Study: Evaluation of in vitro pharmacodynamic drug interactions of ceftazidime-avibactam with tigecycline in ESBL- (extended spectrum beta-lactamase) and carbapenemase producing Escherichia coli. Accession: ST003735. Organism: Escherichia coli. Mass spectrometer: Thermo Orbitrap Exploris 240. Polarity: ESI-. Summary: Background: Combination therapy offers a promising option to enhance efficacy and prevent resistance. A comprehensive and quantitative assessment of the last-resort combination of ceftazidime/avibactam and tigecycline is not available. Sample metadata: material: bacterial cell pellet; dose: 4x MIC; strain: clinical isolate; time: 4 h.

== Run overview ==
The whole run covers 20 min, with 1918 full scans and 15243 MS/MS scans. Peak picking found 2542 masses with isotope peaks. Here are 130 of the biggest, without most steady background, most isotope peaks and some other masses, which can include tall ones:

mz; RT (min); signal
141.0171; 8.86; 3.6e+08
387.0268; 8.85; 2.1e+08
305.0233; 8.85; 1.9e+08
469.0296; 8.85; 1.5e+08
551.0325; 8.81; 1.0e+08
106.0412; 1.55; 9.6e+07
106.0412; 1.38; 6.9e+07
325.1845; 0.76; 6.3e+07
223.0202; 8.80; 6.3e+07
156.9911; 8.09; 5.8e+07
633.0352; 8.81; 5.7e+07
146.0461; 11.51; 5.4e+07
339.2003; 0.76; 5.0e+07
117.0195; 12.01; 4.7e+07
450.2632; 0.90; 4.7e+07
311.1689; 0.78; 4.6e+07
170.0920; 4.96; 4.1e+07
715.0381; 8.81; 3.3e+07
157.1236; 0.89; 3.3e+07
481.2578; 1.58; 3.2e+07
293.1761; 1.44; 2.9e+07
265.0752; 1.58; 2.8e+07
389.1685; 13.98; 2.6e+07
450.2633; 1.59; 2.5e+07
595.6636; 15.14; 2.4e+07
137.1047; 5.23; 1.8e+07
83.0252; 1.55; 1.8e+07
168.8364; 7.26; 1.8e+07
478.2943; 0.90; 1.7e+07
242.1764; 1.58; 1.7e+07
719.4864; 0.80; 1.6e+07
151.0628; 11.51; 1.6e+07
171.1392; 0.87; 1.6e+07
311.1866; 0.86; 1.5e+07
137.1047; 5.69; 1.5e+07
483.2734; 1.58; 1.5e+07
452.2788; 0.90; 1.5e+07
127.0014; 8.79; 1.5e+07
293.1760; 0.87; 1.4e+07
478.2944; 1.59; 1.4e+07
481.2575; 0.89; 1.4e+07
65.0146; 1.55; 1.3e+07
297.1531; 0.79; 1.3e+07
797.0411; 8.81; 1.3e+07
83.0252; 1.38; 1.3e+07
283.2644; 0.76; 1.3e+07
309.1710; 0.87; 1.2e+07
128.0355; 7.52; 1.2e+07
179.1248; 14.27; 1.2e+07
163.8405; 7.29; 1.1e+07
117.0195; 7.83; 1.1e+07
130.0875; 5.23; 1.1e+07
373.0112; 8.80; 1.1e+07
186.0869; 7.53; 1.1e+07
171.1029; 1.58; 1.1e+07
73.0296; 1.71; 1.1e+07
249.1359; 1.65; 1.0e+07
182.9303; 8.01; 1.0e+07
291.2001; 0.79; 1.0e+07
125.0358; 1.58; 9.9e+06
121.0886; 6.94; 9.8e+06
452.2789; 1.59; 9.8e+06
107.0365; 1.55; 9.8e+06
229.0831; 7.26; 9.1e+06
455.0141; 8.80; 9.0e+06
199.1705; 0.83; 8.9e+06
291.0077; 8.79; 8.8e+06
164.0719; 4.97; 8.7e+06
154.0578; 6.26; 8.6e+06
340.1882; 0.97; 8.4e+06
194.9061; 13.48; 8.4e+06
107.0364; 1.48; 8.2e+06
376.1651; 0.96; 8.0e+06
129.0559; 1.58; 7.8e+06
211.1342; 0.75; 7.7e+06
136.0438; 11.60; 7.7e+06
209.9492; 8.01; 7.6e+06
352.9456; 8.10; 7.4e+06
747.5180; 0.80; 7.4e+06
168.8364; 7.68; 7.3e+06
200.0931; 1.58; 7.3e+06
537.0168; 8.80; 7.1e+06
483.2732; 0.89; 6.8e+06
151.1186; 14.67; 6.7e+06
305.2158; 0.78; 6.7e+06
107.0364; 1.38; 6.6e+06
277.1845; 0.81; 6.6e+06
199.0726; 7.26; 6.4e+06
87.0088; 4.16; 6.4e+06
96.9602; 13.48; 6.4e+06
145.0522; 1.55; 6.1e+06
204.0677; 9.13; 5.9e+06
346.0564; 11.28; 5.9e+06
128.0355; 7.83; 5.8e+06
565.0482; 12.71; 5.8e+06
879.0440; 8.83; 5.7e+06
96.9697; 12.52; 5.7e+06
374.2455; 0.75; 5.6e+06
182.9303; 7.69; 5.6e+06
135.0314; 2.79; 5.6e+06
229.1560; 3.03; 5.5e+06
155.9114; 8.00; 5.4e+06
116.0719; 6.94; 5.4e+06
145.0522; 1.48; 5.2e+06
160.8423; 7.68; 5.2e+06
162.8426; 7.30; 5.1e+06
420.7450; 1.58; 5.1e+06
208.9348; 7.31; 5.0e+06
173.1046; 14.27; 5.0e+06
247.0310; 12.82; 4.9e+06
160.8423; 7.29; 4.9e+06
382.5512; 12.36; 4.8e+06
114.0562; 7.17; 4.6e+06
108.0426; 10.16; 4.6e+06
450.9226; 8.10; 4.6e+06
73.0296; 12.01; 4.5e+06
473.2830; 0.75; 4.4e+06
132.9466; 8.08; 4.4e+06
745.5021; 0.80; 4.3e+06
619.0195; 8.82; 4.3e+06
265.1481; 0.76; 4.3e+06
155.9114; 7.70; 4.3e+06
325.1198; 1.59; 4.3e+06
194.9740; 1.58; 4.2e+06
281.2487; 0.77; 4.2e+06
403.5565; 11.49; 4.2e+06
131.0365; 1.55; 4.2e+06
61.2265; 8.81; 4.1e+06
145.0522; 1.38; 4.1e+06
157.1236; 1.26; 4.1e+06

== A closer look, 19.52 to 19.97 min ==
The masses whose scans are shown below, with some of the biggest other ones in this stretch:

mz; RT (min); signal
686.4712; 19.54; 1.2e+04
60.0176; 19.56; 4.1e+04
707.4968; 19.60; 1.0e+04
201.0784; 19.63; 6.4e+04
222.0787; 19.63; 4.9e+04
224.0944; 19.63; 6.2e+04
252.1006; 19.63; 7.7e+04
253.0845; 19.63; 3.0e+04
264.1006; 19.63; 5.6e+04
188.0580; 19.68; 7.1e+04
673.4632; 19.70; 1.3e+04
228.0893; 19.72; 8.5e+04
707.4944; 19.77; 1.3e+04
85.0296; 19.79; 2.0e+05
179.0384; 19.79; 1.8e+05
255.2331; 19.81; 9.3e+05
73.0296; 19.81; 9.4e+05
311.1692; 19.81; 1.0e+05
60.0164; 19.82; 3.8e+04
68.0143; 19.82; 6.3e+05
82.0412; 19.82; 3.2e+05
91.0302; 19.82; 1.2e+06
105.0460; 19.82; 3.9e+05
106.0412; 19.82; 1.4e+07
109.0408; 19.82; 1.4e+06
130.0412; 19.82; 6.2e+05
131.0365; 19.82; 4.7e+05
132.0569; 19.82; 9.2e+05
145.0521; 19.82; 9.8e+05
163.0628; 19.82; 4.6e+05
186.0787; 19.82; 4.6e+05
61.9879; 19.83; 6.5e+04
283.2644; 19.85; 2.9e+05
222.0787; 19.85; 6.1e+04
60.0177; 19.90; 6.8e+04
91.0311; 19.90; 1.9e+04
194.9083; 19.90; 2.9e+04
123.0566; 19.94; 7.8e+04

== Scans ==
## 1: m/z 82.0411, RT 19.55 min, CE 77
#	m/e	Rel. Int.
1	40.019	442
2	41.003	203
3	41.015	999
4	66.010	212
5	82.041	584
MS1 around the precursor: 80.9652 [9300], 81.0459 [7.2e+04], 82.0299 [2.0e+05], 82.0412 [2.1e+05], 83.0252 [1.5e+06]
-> Composition C3H4N3-; not identified further.
Peaks: m/z 40.019 C2H2N- (loss of CH2N2); m/z 82.041 C3H4N3- (precursor)

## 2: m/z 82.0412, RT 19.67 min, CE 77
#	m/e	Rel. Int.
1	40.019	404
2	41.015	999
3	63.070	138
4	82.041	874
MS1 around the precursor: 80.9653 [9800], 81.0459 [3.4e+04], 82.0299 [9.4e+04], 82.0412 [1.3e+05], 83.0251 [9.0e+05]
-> Composition C3H4N3-; not identified further.
Peaks: m/z 40.019 C2H2N- (loss of CH2N2); m/z 82.041 C3H4N3- (precursor)

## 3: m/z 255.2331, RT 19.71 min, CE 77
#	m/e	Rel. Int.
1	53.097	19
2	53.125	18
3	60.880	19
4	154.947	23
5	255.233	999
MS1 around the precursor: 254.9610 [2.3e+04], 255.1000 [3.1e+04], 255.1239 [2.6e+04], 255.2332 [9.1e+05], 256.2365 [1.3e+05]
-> Composition C16H31O2-; not identified further. This scan alone may not settle the call.

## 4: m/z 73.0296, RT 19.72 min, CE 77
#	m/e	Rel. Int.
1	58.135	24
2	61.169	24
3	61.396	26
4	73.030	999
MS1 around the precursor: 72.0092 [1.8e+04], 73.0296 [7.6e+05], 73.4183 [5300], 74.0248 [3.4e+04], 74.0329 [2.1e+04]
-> Composition C3H5O2-; not identified further. This scan alone may not settle the call.

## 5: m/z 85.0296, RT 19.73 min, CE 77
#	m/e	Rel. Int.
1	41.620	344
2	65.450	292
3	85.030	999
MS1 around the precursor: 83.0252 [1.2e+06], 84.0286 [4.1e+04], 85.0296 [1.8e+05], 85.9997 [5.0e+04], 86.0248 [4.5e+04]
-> Composition C4H5O2-; not identified further. This scan alone may not settle the call.

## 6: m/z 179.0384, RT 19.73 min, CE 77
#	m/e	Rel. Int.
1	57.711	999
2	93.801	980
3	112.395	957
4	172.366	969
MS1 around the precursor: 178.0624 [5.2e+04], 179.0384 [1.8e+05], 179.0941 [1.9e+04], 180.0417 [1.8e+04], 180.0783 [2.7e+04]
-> Composition C6H11O4S-; not identified further. This scan alone may not settle the call. Much of the strong signal is not assigned to this ion.

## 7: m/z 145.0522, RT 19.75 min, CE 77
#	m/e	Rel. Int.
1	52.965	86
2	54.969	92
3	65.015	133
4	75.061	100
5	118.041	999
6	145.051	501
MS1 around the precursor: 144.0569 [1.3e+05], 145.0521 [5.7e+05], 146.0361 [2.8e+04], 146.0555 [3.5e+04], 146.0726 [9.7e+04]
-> Likely formula C7H6N4 ([M-H]-, ion C7H5N4-).
Peaks: m/z 65.015 C3HN2- (loss of C4H4N2); m/z 118.041 C6H4N3- (loss of HCN); m/z 145.051 C7H5N4- (precursor)

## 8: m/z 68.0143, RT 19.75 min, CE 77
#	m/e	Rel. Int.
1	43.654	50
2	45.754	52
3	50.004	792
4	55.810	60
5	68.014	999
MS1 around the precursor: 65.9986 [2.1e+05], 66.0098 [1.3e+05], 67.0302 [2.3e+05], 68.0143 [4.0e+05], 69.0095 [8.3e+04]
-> Likely formula C3H3NO ([M-H]-, ion C3H2NO-). This scan alone may not settle the call.
Peaks: m/z 50.004 C3N- (loss of H2O); m/z 68.014 C3H2NO- (precursor)
Structure candidates for C3H3NO [M-H]-, most likely first: 2-aminocycloprop-2-en-1-one, Nc1cc1=O 4%; Propiolamide, C#CC(N)=O 4%; Acetyl cyanide, CC(=O)C#N 3%; not listed 89%

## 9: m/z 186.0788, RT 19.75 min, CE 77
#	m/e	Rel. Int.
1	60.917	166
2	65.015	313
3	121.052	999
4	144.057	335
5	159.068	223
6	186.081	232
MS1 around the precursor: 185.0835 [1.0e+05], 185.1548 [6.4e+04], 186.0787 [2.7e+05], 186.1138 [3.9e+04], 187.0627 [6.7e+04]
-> Likely formula C9H9N5 ([M-H]-, ion C9H8N5-).
Peaks: m/z 65.015 C3HN2-; m/z 121.052 C5H5N4- (loss of C4H3N); m/z 144.057 C8H6N3- (loss of CH2N2); m/z 159.068 C8H7N4- (loss of HCN)

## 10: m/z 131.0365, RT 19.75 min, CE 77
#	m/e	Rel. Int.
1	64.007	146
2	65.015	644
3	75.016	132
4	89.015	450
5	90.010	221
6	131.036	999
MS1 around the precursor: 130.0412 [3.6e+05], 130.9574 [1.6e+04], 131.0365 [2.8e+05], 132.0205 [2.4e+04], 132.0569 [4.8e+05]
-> Composition C6H3N4-; not identified further.
Peaks: m/z 64.007 C3N2-•; m/z 65.015 C3HN2- (loss of C3H2N2); m/z 90.010 C4N3- (loss of C2H3N); m/z 131.036 C6H3N4- (precursor)

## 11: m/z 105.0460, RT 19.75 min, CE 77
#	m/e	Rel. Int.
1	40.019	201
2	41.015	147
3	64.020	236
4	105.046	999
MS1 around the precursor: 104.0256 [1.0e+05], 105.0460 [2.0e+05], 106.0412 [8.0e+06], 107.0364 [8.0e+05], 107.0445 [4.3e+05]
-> Composition C6H5N2-; not identified further.
Peaks: m/z 40.019 C2H2N- (loss of C4H3N); m/z 64.020 C4H2N- (loss of C2H3N); m/z 105.046 C6H5N2- (precursor)

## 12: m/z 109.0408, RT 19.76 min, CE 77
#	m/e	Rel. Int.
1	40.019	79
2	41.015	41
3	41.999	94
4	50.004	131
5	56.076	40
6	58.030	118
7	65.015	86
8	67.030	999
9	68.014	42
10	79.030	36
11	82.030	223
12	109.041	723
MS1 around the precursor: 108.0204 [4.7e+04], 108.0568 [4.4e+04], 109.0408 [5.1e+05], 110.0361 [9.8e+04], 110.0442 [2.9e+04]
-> Likely formula C5H6N2O ([M-H]-, ion C5H5N2O-).
Peaks: m/z 40.019 C2H2N- (loss of C3H3NO); m/z 41.999 CNO- (loss of C4H5N); m/z 50.004 C3N- (loss of C2H5NO); m/z 65.015 C3HN2- (loss of C2H4O); m/z 67.030 C3H3N2- (loss of C2H2O); m/z 68.014 C3H2NO- (loss of C2H3N); m/z 82.030 C4H4NO- (loss of HCN); m/z 109.041 C5H5N2O- (precursor)
Structure candidates for C5H6N2O [M-H]-, most likely first: N-[(Z)-2-cyanoethenyl]acetamide, CC(=O)NC=CC#N 30%; N-(1-cyanoethenyl)acetamide, C=C(C#N)NC(C)=O 8%; not listed 62%

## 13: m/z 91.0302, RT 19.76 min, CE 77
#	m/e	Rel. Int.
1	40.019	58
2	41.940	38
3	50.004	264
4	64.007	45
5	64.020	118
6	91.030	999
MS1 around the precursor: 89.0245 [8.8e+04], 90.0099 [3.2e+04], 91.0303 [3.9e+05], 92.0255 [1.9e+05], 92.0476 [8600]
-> Composition C5H3N2-; not identified further.
Peaks: m/z 50.004 C3N- (loss of C2H3N); m/z 64.007 C3N2-•; m/z 64.020 C4H2N- (loss of HCN); m/z 91.030 C5H3N2- (precursor)

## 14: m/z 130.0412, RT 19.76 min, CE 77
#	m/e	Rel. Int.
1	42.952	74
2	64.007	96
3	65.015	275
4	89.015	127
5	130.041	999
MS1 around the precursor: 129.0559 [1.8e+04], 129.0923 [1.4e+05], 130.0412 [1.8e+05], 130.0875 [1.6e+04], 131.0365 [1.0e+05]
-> Likely formula C7H5N3 ([M-H]-, ion C7H4N3-).
Peaks: m/z 64.007 C3N2-•; m/z 65.015 C3HN2- (loss of C4H3N); m/z 130.041 C7H4N3- (precursor)
Structure candidates for C7H5N3 [M-H]-, most likely first: 2-methylprop-1-ene-1,1,3-tricarbonitrile, CC(CC#N)=C(C#N)C#N 20%; 2-(1,3-dihydropyrrol-2-ylidene)propanedinitrile, N#CC(C#N)=C1CC=CN1 8%; but-2-ene-1,1,4-tricarbonitrile, N#CCC=CC(C#N)C#N 5%; not listed 67%

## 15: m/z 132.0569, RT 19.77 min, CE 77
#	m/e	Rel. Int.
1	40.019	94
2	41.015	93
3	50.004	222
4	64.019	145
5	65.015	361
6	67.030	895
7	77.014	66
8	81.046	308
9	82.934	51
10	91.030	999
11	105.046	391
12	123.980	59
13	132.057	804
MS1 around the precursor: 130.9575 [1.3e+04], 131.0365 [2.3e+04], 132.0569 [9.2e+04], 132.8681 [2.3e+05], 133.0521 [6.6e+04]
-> Composition C7H6N3-; not identified further.
Peaks: m/z 40.019 C2H2N- (loss of C5H4N2); m/z 50.004 C3N- (loss of C4H6N2); m/z 64.019 C4H2N- (loss of C3H4N2); m/z 65.015 C3HN2- (loss of C4H5N); m/z 67.030 C3H3N2- (loss of C4H3N); m/z 77.014 C4HN2- (loss of C3H5N); m/z 91.030 C5H3N2- (loss of C2H3N); m/z 105.046 C6H5N2- (loss of HCN); m/z 132.057 C7H6N3- (precursor)

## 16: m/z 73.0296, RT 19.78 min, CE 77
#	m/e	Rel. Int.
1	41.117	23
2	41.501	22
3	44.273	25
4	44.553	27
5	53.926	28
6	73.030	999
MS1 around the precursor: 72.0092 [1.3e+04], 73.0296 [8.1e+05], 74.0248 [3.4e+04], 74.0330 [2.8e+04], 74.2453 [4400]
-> Composition C3H5O2-; not identified further. This scan alone may not settle the call.

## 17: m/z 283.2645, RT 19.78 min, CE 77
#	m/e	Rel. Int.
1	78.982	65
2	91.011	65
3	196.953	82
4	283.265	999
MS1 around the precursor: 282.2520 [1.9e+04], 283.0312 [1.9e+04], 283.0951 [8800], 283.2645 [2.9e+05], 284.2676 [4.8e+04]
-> Composition C18H35O2-; not identified further.

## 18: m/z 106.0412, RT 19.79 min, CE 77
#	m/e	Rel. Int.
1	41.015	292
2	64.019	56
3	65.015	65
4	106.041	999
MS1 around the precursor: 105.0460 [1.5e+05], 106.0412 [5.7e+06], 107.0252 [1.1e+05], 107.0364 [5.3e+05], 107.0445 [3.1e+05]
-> Likely formula C5H5N3 ([M-H]-, ion C5H4N3-).
Peaks: m/z 64.019 C4H2N- (loss of CH2N2); m/z 65.015 C3HN2- (loss of C2H3N); m/z 106.041 C5H4N3- (precursor)
Structure candidates for C5H5N3 [M-H]-, most likely first: 5-ethynyl-1H-imidazol-2-amine, C#Cc1cnc(N)[nH]1 10%; CC(CC#N)=NC#N (in silico) 4%; not listed 86%

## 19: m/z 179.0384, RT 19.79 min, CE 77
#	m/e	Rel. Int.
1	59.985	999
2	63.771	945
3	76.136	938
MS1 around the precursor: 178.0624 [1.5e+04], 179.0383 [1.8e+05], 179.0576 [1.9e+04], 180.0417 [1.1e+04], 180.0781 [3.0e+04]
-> Composition C6H11O4S-; not identified further. This scan alone may not settle the call.

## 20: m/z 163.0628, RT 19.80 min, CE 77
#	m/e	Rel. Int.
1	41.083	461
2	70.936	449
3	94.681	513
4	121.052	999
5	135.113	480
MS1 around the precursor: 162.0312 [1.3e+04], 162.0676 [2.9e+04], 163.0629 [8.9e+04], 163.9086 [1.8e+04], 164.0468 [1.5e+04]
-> Likely formula C7H8N4O ([M-H]-, ion C7H7N4O-). Much of the strong signal is not assigned to this ion.

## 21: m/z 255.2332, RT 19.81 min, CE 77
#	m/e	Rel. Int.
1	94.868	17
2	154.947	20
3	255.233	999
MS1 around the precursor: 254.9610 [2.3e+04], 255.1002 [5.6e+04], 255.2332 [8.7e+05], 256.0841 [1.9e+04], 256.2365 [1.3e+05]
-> Composition C16H31O2-; not identified further. This scan alone may not settle the call.

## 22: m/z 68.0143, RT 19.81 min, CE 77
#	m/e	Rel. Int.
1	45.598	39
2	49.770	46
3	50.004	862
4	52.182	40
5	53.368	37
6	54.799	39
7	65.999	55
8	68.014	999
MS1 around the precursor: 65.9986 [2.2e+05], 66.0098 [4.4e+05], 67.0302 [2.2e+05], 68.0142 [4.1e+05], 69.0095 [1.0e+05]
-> Likely formula C3H3NO ([M-H]-, ion C3H2NO-). This scan alone may not settle the call.
Peaks: m/z 50.004 C3N- (loss of H2O); m/z 68.014 C3H2NO- (precursor)

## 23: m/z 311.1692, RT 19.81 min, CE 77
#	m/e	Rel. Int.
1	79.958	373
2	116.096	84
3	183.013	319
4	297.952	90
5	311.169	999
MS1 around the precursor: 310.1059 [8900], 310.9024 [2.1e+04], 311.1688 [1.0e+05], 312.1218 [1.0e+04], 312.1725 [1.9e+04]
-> [M-H]- of C17H28O3S; a weak lead is C11-LAS, CCCCCCC(CCCC)c1ccc(S(=O)(=O)O)cc1 or something close to it. Class: Benzene and substituted derivatives.
Peaks: m/z 183.013 C8H7O3S-; m/z 311.169 C17H27O3S- (precursor)
Structure candidates for C17H28O3S [M-H]-, most likely first: C11-LAS, CCCCCCC(CCCC)c1ccc(S(=O)(=O)O)cc1 13%; not listed 87%

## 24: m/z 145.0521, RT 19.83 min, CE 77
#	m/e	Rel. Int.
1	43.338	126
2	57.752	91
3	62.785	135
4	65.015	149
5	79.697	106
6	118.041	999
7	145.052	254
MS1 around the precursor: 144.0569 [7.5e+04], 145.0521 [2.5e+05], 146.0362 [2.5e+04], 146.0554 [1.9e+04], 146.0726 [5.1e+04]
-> Likely formula C7H6N4 ([M-H]-, ion C7H5N4-).
Peaks: m/z 65.015 C3HN2- (loss of C4H4N2); m/z 118.041 C6H4N3- (loss of HCN); m/z 145.052 C7H5N4- (precursor)

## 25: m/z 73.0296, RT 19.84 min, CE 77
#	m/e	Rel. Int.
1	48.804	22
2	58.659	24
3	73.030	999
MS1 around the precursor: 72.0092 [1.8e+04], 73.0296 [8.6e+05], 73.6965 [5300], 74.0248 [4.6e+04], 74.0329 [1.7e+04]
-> Composition C3H5O2-; not identified further. This scan alone may not settle the call.

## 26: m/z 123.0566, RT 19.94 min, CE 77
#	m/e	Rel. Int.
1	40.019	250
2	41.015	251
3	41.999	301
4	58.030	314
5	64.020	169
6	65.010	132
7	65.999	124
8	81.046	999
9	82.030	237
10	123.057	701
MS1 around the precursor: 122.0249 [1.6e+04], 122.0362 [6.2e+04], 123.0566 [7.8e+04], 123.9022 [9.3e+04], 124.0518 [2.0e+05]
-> Likely formula C6H8N2O ([M-H]-, ion C6H7N2O-).
Peaks: m/z 40.019 C2H2N- (loss of C4H5NO); m/z 41.999 CNO- (loss of C5H7N); m/z 58.030 C2H4NO- (loss of C4H3N); m/z 64.020 C4H2N- (loss of C2H5NO); m/z 65.999 C3NO- (loss of C3H7N); m/z 81.046 C4H5N2- (loss of C2H2O); m/z 82.030 C4H4NO- (loss of C2H3N); m/z 123.057 C6H7N2O- (precursor)
Structure candidates for C6H8N2O [M-H]-, most likely first: 2-methyl-4-methylidene-1H-pyrimidin-6-one, C=C1CC(=O)NC(C)=N1 15%; N-[(E)-1-cyanoprop-1-en-2-yl]acetamide, CC(=O)NC(C)=CC#N 15%; N-(2H-pyrrol-5-yl)acetamide, CC(=O)NC1=NCC=C1 15%; not listed 55%

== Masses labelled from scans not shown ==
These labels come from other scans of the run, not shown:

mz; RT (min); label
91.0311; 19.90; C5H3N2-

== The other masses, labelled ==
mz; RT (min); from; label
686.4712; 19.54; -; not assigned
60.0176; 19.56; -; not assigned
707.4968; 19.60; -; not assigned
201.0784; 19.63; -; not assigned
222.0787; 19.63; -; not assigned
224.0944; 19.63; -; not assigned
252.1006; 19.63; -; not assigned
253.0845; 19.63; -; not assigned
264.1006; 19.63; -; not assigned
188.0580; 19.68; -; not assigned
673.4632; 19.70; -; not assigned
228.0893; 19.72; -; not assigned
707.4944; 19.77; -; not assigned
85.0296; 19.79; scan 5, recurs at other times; probably C4H5O2- (perhaps background, or a peak's tail)
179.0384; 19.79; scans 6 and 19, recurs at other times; probably C6H11O4S- (the spectrum may be mixed) (perhaps background, or a peak's tail)
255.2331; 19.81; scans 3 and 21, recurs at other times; probably C16H31O2- (perhaps background, or a peak's tail)
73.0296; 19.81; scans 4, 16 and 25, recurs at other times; probably C3H5O2- (perhaps background, or a peak's tail)
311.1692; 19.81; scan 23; tentatively C11-LAS or an isomer, C17H28O3S [M-H]-, usually a lab contaminant
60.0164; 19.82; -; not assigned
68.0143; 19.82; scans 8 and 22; probably C3H3NO [M-H]-
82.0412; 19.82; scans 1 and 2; C3H4N3-
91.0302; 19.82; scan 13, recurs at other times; C5H3N2- (perhaps background, or a peak's tail)
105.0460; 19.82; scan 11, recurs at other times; C6H5N2- (perhaps background, or a peak's tail)
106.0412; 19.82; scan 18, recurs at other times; probably C5H5N3 [M-H]- (perhaps background, or a peak's tail)
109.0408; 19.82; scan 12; probably C5H6N2O [M-H]-
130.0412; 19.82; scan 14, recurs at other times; probably C7H5N3 [M-H]- (perhaps background, or a peak's tail)
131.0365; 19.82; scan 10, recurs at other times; C6H3N4- (perhaps background, or a peak's tail)
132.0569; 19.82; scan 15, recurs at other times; C7H6N3- (perhaps background, or a peak's tail)
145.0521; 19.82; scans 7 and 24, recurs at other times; probably C7H6N4 [M-H]- (perhaps background, or a peak's tail)
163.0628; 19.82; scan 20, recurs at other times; probably C7H8N4O [M-H]- (the spectrum may be mixed) (perhaps background, or a peak's tail)
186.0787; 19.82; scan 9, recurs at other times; probably C9H9N5 [M-H]- (perhaps background, or a peak's tail)
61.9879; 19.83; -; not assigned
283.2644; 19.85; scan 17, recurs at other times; probably C18H35O2- (perhaps background, or a peak's tail)
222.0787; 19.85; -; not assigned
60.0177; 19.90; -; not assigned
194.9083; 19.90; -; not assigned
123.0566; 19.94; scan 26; probably C6H8N2O [M-H]-